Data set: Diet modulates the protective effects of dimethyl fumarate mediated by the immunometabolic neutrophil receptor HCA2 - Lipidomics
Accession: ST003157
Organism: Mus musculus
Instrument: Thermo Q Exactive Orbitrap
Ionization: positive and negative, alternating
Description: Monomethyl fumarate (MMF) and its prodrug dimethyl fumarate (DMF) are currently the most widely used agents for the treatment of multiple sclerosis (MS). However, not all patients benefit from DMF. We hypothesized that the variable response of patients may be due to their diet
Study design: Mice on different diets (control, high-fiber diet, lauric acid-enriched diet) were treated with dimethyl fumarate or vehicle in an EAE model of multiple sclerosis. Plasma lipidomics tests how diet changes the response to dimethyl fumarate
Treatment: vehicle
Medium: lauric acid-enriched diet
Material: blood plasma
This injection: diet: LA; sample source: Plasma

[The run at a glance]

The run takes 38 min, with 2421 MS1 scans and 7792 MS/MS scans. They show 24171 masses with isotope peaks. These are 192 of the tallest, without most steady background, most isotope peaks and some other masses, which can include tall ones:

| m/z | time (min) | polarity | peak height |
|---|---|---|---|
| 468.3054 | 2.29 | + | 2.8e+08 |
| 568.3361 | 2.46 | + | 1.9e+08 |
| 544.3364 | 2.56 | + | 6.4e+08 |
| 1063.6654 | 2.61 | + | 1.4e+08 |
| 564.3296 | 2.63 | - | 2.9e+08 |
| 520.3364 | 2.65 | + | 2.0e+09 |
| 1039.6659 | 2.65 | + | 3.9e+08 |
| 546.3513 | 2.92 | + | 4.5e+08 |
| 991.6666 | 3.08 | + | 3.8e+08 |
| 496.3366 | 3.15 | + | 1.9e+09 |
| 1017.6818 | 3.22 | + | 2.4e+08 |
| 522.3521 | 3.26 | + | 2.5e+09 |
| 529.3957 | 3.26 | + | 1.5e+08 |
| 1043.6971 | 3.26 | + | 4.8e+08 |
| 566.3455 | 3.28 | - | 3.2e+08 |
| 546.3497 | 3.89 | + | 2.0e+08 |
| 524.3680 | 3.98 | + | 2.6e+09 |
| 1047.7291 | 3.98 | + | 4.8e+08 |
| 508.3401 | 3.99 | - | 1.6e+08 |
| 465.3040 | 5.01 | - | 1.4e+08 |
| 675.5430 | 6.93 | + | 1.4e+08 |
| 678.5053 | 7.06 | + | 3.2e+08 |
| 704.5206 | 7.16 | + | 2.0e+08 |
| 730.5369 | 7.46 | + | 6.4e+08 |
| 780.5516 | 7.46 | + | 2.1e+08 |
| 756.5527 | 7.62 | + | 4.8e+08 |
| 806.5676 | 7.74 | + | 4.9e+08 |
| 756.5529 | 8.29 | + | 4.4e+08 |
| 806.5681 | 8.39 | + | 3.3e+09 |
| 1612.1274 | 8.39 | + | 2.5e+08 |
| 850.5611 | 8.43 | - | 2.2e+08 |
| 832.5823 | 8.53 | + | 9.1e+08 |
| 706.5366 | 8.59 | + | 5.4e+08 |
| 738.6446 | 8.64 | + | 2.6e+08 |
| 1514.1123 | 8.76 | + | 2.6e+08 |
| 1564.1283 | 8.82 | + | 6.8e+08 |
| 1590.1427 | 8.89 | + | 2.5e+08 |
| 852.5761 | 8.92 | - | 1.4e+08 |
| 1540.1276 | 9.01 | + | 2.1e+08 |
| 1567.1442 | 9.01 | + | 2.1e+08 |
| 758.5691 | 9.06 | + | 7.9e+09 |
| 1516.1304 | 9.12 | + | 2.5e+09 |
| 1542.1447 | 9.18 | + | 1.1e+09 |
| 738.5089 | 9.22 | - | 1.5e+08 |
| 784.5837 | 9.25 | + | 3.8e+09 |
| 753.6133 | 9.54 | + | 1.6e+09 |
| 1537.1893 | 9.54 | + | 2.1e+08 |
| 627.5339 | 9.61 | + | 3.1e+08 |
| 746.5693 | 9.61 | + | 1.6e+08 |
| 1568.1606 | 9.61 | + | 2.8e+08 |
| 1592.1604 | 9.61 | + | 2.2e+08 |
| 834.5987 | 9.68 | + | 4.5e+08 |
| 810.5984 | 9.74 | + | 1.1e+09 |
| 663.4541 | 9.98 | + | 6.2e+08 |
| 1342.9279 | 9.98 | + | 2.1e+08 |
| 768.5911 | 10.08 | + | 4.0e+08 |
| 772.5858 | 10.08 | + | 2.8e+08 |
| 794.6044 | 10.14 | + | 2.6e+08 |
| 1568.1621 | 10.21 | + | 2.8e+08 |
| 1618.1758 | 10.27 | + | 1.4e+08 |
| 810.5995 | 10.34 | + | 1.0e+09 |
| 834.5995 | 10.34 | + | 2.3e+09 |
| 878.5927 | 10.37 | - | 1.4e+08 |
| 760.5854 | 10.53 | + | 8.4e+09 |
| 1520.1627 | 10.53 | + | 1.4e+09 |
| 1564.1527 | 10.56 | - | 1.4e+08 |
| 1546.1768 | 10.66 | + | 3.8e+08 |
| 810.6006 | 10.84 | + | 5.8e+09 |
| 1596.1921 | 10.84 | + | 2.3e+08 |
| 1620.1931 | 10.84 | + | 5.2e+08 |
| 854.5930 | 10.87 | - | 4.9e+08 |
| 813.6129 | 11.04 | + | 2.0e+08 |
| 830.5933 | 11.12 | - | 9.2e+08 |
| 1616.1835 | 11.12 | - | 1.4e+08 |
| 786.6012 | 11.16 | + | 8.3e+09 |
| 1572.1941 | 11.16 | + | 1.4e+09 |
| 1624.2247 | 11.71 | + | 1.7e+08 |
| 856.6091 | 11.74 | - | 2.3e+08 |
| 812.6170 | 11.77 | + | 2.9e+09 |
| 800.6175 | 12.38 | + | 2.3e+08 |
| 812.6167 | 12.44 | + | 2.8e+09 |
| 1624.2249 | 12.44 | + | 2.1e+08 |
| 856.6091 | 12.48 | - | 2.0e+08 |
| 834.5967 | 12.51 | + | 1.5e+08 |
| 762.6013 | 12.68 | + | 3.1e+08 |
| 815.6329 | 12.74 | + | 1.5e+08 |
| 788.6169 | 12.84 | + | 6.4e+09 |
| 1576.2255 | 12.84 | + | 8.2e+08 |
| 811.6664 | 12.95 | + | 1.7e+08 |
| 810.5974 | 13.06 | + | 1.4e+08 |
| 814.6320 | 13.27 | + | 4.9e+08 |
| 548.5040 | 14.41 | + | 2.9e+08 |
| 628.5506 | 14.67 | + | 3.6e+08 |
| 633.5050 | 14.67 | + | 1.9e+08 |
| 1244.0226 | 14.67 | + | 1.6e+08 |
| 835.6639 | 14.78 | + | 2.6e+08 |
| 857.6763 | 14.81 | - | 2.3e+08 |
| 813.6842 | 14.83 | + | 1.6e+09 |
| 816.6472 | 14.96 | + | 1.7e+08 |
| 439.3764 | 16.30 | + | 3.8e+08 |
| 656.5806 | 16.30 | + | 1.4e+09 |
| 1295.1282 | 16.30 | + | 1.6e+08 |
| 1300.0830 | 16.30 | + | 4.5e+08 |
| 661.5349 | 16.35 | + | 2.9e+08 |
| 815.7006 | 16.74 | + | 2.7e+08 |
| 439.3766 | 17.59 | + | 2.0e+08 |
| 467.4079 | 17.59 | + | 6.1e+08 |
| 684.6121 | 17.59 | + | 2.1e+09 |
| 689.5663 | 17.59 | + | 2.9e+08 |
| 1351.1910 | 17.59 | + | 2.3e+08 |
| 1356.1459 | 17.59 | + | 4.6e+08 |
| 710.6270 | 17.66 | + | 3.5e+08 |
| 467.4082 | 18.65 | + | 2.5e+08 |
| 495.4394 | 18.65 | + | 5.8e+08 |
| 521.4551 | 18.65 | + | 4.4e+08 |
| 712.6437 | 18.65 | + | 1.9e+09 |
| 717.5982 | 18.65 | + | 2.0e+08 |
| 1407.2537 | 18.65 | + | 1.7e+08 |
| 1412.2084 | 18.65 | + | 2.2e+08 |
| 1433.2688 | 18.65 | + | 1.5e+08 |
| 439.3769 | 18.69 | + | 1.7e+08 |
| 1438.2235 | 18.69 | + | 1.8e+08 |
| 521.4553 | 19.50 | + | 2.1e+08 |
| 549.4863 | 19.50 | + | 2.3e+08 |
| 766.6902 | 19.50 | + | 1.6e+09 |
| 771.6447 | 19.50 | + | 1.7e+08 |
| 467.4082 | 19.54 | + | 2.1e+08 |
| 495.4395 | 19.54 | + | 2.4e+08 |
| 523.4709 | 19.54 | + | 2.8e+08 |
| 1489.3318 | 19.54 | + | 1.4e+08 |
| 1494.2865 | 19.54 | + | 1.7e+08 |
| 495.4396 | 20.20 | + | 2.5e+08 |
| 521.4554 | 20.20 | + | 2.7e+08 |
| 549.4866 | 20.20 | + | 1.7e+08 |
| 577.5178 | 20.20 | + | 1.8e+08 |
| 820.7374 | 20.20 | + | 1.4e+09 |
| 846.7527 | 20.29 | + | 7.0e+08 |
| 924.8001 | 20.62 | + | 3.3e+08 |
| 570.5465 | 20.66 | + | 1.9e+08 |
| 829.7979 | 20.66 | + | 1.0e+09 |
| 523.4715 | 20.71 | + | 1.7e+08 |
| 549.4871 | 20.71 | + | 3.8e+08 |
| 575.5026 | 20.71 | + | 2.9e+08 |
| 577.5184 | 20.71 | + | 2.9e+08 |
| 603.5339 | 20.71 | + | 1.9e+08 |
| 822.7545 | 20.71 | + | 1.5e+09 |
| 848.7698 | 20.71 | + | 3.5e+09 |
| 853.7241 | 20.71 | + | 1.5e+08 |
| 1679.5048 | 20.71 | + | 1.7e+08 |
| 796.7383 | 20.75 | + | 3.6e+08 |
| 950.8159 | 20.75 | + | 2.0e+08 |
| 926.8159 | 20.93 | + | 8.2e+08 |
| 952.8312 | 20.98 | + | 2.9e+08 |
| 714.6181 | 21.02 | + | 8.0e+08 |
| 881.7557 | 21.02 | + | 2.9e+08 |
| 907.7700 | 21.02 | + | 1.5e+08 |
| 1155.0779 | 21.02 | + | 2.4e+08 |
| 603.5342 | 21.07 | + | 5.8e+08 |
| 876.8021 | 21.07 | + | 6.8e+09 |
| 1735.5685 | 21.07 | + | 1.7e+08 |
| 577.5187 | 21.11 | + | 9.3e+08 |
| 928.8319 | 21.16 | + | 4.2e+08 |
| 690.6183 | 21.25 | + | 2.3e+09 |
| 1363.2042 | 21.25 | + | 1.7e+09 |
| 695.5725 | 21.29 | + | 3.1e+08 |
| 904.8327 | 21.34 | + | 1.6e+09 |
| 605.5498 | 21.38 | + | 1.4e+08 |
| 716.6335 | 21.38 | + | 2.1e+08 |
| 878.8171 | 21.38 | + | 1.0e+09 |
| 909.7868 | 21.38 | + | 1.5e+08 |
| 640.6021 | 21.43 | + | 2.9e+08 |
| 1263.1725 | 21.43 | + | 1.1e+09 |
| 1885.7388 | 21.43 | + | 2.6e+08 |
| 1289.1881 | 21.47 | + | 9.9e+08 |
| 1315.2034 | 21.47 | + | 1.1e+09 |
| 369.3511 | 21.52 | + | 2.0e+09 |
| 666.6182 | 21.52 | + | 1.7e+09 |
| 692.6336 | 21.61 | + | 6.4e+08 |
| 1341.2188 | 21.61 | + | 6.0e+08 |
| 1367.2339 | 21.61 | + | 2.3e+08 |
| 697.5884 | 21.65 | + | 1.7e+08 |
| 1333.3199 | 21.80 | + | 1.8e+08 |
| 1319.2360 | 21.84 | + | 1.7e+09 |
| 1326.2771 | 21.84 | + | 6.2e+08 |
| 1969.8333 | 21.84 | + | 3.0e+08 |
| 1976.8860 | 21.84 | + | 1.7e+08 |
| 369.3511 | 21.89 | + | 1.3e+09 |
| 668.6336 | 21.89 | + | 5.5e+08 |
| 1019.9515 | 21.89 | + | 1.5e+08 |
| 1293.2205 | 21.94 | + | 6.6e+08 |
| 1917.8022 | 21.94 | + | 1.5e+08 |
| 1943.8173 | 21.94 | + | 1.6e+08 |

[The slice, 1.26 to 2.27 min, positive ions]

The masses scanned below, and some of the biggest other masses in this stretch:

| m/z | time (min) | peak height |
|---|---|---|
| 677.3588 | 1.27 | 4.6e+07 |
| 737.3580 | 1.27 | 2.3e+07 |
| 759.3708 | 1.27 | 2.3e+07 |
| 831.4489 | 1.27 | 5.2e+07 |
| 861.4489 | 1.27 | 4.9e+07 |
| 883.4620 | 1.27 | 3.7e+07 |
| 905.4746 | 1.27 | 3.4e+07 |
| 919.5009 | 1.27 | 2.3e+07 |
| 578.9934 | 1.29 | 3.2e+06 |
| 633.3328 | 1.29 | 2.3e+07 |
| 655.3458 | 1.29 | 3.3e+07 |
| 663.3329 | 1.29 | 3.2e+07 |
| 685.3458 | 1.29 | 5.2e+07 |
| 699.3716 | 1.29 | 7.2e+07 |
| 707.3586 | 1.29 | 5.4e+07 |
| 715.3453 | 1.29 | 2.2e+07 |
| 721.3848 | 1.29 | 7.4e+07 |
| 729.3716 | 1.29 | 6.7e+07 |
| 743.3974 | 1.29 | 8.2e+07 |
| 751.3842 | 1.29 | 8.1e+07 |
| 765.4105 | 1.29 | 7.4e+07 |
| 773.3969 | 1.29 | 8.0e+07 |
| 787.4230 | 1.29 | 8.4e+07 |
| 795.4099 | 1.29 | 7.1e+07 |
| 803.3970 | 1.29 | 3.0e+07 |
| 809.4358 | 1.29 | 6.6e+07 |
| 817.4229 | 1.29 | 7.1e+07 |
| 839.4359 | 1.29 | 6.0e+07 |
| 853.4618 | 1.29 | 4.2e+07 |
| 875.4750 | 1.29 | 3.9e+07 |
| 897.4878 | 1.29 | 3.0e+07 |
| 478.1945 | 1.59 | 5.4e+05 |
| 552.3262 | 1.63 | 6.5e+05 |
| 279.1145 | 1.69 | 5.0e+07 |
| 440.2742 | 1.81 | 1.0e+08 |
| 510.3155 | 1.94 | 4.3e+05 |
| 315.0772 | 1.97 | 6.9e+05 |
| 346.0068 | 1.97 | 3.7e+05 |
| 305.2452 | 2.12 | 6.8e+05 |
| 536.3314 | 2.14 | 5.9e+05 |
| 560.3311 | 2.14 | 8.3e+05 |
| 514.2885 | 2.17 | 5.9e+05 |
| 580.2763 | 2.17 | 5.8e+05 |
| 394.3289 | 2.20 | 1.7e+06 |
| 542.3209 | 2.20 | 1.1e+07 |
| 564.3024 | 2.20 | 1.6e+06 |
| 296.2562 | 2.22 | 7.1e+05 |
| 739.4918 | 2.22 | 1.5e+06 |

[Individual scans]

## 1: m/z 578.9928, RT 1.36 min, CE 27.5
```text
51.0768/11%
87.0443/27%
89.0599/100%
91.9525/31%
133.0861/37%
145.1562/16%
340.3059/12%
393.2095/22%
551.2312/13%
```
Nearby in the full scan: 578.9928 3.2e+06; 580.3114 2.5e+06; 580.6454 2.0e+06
Fragments with one fitting formula: 89.0599 C4H9O2+, 87.0443 C4H7O2+. Formula: undetermined. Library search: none.

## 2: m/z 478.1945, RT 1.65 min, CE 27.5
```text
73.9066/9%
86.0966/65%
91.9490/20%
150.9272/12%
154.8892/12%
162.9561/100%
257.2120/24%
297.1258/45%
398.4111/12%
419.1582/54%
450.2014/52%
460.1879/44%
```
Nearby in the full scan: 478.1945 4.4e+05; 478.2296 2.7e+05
Precursor loses H2O to 460.1879, CO to 450.2014. Fragments with one fitting formula: 86.0966 C5H12N+. Formula: undetermined. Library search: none.

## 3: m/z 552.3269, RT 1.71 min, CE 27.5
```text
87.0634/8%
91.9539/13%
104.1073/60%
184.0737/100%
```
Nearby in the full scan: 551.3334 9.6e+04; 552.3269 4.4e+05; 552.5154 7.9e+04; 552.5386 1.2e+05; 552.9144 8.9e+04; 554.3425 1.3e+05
Ion formula probably C26H51NO9P+.
Assigned peaks:
104.1073 C5H14NO+
184.0737 C5H15NO4P+

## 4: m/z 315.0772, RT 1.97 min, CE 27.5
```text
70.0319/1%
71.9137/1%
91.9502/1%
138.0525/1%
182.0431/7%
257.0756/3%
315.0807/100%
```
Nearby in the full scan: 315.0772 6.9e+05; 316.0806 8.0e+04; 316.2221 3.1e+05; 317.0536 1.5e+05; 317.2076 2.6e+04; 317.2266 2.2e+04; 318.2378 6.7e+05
Likely EDTA, O=C(O)CN(CCN(CC(=O)O)CC(=O)O)CC(=O)O (C10H16N2O8, [M+Na]+).
Ranked candidates for C10H16N2O8 [M+Na]+:
EDTA, O=C(O)CN(CCN(CC(=O)O)CC(=O)O)CC(=O)O, p=0.72
none of these, p=0.28
Assigned peaks:
138.0525 C5H9NNaO2+ loss of C5H7NO6
182.0431 C6H9NNaO4+ loss of C4H7NO4
315.0807 C10H16N2NaO8+ (precursor)

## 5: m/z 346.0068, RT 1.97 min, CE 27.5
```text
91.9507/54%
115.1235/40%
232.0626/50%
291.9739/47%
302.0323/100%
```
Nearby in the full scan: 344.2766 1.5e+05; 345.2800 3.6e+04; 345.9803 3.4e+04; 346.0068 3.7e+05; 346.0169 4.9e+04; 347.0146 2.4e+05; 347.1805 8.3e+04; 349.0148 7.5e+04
Reads as inorganic or metal-containing ion. A better scan would help confirm this.

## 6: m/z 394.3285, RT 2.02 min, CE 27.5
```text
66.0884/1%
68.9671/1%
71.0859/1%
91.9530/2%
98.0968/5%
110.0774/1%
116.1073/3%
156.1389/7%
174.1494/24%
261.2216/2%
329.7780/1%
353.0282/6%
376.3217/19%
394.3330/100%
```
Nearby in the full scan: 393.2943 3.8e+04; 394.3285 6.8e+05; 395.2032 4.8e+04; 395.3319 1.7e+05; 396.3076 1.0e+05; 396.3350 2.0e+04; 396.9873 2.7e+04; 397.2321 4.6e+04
Ion C24H44NO3+, likely [M+H]+ of C24H43NO3; structure open.
Assigned peaks:
71.0859 C5H11+
98.0968 C6H12N+
116.1073 C6H14NO+
156.1389 C9H18NO+
174.1494 C9H20NO2+
261.2216 C18H29O+ loss of C6H15NO2
376.3217 C24H42NO2+ loss of H2O
394.3330 C24H44NO3+ (precursor)

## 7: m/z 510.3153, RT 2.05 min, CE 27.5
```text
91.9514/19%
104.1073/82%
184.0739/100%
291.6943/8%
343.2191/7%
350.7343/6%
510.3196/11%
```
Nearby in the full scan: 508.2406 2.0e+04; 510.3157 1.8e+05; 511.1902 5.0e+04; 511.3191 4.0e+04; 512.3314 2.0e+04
Tentatively the lipid PC 16:0 (C24H48NO8P, [M+H]+).
Assigned peaks:
104.1073 C5H14NO+
184.0739 C5H15NO4P+
510.3196 C24H49NO8P+ (precursor)

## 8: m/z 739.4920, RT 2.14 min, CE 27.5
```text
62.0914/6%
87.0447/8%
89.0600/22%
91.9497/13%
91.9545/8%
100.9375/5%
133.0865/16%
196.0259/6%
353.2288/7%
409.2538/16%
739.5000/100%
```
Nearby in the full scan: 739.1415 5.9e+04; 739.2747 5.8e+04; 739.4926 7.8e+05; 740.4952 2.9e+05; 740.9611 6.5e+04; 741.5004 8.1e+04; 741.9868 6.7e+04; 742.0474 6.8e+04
Fragments with one fitting formula: 89.0600 C4H9O2+, 87.0447 C4H7O2+. Formula: undetermined. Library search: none.

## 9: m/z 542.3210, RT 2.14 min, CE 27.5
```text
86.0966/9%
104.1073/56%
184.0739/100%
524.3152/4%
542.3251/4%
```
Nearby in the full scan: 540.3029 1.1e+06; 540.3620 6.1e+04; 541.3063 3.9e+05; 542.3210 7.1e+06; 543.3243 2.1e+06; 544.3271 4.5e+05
[M+H]+ of LPC 20:5, C28H48NO7P (rule-based lipid annotation).
Assigned peaks:
86.0966 C5H12N+
104.1073 C5H14NO+
184.0739 C5H15NO4P+
542.3251 C28H49NO7P+ (precursor)

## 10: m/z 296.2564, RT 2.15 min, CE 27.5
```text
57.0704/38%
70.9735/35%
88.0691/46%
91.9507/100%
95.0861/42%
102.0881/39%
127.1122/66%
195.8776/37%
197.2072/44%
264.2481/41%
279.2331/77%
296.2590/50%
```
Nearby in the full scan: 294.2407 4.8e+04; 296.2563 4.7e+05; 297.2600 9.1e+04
Ion formula probably C18H34NO2+. This spectrum alone may not be enough to confirm it. Much of the strong signal is not assigned to this ion.

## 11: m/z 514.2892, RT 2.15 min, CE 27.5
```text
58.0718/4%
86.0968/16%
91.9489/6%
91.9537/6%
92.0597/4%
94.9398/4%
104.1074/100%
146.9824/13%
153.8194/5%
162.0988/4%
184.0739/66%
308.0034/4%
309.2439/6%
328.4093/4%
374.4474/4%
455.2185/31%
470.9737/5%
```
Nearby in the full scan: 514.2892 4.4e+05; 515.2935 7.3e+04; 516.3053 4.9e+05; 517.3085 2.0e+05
Tentatively the lipid LPC 16:2 (C24H46NO7P, [M+Na]+).
Assigned peaks:
86.0968 C5H12N+
104.1074 C5H14NO+
146.9824 C2H5NaO4P+
309.2439 C19H33O3+
455.2185 C21H37NaO7P+ loss of C3H9N

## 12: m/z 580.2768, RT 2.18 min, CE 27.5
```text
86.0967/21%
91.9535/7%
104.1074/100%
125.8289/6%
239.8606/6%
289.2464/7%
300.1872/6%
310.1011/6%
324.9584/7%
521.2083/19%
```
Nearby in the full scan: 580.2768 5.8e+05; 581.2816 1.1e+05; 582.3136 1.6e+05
Comes out with scan 9, and together they fit one molecule, C28H48NO7P, as [M+H]+ there and [M+K]+ here. Tentatively the lipid LPC 20:5 (C28H48NO7P, [M+K]+).
Assigned peaks:
86.0967 C5H12N+
104.1074 C5H14NO+
521.2083 C25H39KO7P+ loss of C3H9N

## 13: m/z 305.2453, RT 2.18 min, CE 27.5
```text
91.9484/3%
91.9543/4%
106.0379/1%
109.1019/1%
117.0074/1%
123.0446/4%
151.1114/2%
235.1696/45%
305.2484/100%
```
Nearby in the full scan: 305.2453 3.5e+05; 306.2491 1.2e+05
Ion formula probably C20H33O2+.
Assigned peaks:
123.0446 C7H7O2+ loss of C13H26
235.1696 C15H23O2+ loss of C5H10
305.2484 C20H33O2+ (precursor)

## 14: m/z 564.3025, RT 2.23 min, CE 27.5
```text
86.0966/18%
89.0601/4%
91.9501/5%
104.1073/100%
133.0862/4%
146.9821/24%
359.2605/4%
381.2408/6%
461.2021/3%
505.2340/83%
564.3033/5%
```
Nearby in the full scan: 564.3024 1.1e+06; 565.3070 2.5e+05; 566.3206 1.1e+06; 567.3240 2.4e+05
Comes out with scan 9, and the two masses fit one molecule, C28H48NO7P, as [M+H]+ there and [M+Na]+ here. Tentatively the lipid LPC 20:5 (C28H48NO7P, [M+Na]+).
Assigned peaks:
86.0966 C5H12N+
104.1073 C5H14NO+
146.9821 C2H5NaO4P+
505.2340 C25H39NaO7P+ loss of C3H9N
564.3033 C28H48NNaO7P+ (precursor)

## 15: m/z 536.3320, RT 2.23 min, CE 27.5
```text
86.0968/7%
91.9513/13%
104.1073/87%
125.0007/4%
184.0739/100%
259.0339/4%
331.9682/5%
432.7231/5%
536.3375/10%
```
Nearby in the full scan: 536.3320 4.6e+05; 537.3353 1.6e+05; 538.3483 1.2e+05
Tentatively the lipid LPC 18:2;O (C26H50NO8P, [M+H]+).
Assigned peaks:
86.0968 C5H12N+
104.1073 C5H14NO+
184.0739 C5H15NO4P+
536.3375 C26H51NO8P+ (precursor)

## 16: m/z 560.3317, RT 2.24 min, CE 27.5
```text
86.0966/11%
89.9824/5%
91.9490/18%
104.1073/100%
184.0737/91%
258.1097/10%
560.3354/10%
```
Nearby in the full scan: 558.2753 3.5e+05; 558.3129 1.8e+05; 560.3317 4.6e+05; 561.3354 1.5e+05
Fragments with one fitting formula: 104.1073 C5H14NO+, 86.0966 C5H12N+. Formula: undetermined. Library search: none.

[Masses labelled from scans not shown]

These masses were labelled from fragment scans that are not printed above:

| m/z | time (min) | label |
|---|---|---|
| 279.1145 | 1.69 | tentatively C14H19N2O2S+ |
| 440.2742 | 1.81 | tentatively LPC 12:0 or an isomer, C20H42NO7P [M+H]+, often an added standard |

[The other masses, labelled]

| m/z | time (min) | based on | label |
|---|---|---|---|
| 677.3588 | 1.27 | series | probably a PEG-type polymer or detergent, in a series 44.026 Da apart in neutral mass |
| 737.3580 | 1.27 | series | probably a PEG-type polymer or detergent, in a series 44.026 Da apart in neutral mass |
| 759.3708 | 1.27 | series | probably a PEG-type polymer or detergent, in a series 44.026 Da apart in neutral mass |
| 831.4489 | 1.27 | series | probably a PEG-type polymer or detergent, in a series 44.026 Da apart in neutral mass |
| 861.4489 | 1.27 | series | probably a PEG-type polymer or detergent, in a series 44.026 Da apart in neutral mass |
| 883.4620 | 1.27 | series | probably a PEG-type polymer or detergent, in a series 44.026 Da apart in neutral mass |
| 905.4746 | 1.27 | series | probably a PEG-type polymer or detergent, in a series 44.026 Da apart in neutral mass |
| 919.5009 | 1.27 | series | probably a PEG-type polymer or detergent, in a series 44.026 Da apart in neutral mass |
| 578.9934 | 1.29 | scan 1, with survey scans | probably an isotope peak of 578.6600 |
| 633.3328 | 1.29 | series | probably a PEG-type polymer or detergent, in a series 44.026 Da apart in neutral mass |
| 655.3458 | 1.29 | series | probably a PEG-type polymer or detergent, in a series 44.026 Da apart in neutral mass |
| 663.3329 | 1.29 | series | probably a PEG-type polymer or detergent, in a series 44.026 Da apart in neutral mass |
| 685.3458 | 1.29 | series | probably a PEG-type polymer or detergent, in a series 44.026 Da apart in neutral mass |
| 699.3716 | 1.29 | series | probably a PEG-type polymer or detergent, in a series 44.026 Da apart in neutral mass |
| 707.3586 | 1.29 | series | probably a PEG-type polymer or detergent, in a series 44.026 Da apart in neutral mass |
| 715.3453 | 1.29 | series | probably a PEG-type polymer or detergent, in a series 44.026 Da apart in neutral mass |
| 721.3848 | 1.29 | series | probably a PEG-type polymer or detergent, in a series 44.026 Da apart in neutral mass |
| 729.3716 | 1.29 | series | probably a PEG-type polymer or detergent, in a series 44.026 Da apart in neutral mass |
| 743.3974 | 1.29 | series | probably a PEG-type polymer or detergent, in a series 44.026 Da apart in neutral mass |
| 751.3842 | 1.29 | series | probably a PEG-type polymer or detergent, in a series 44.026 Da apart in neutral mass |
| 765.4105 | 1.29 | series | probably a PEG-type polymer or detergent, in a series 44.026 Da apart in neutral mass |
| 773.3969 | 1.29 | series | probably a PEG-type polymer or detergent, in a series 44.026 Da apart in neutral mass |
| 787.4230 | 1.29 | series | probably a PEG-type polymer or detergent, in a series 44.026 Da apart in neutral mass |
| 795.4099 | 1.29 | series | probably a PEG-type polymer or detergent, in a series 44.026 Da apart in neutral mass |
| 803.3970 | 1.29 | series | probably a PEG-type polymer or detergent, in a series 44.026 Da apart in neutral mass |
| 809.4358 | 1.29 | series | probably a PEG-type polymer or detergent, in a series 44.026 Da apart in neutral mass |
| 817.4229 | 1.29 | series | probably a PEG-type polymer or detergent, in a series 44.026 Da apart in neutral mass |
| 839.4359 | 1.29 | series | probably a PEG-type polymer or detergent, in a series 44.026 Da apart in neutral mass |
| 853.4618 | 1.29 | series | probably a PEG-type polymer or detergent, in a series 44.026 Da apart in neutral mass |
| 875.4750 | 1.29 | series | probably a PEG-type polymer or detergent, in a series 44.026 Da apart in neutral mass |
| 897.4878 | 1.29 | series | probably a PEG-type polymer or detergent, in a series 44.026 Da apart in neutral mass |
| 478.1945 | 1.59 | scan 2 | unknown |
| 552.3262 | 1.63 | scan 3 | tentatively C26H51NO9P+ |
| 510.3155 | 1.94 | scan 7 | tentatively PC 16:0, C24H48NO8P [M+H]+ |
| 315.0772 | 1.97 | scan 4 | likely EDTA, C10H16N2O8 [M+Na]+, usually a lab contaminant |
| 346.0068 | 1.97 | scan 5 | probably an inorganic or metal-containing ion |
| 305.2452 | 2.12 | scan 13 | tentatively C20H33O2+ |
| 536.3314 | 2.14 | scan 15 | tentatively LPC 18:2;O, C26H50NO8P [M+H]+ |
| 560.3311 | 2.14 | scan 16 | unknown |
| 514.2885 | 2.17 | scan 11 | tentatively LPC 16:2, C24H46NO7P [M+Na]+ |
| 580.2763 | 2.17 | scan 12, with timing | probably [M+K]+ of the molecule that gives 542.3209 (LPC 20:5) |
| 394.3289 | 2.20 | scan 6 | probably C24H43NO3 [M+H]+ |
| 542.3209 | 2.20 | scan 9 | LPC 20:5, C28H48NO7P [M+H]+ |
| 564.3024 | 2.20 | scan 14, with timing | probably [M+Na]+ of the molecule that gives 542.3209 (LPC 20:5) |
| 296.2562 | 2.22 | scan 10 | tentatively C18H34NO2+ (the spectrum may be mixed) |
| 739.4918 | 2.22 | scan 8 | unknown |

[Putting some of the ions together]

- At 2.20 min, 3 masses probably come from one molecule, LPC 20:5 (C28H48NO7P): 542.3209 [M+H]+, 564.3024 [M+Na]+ and 580.2763 [M+K]+.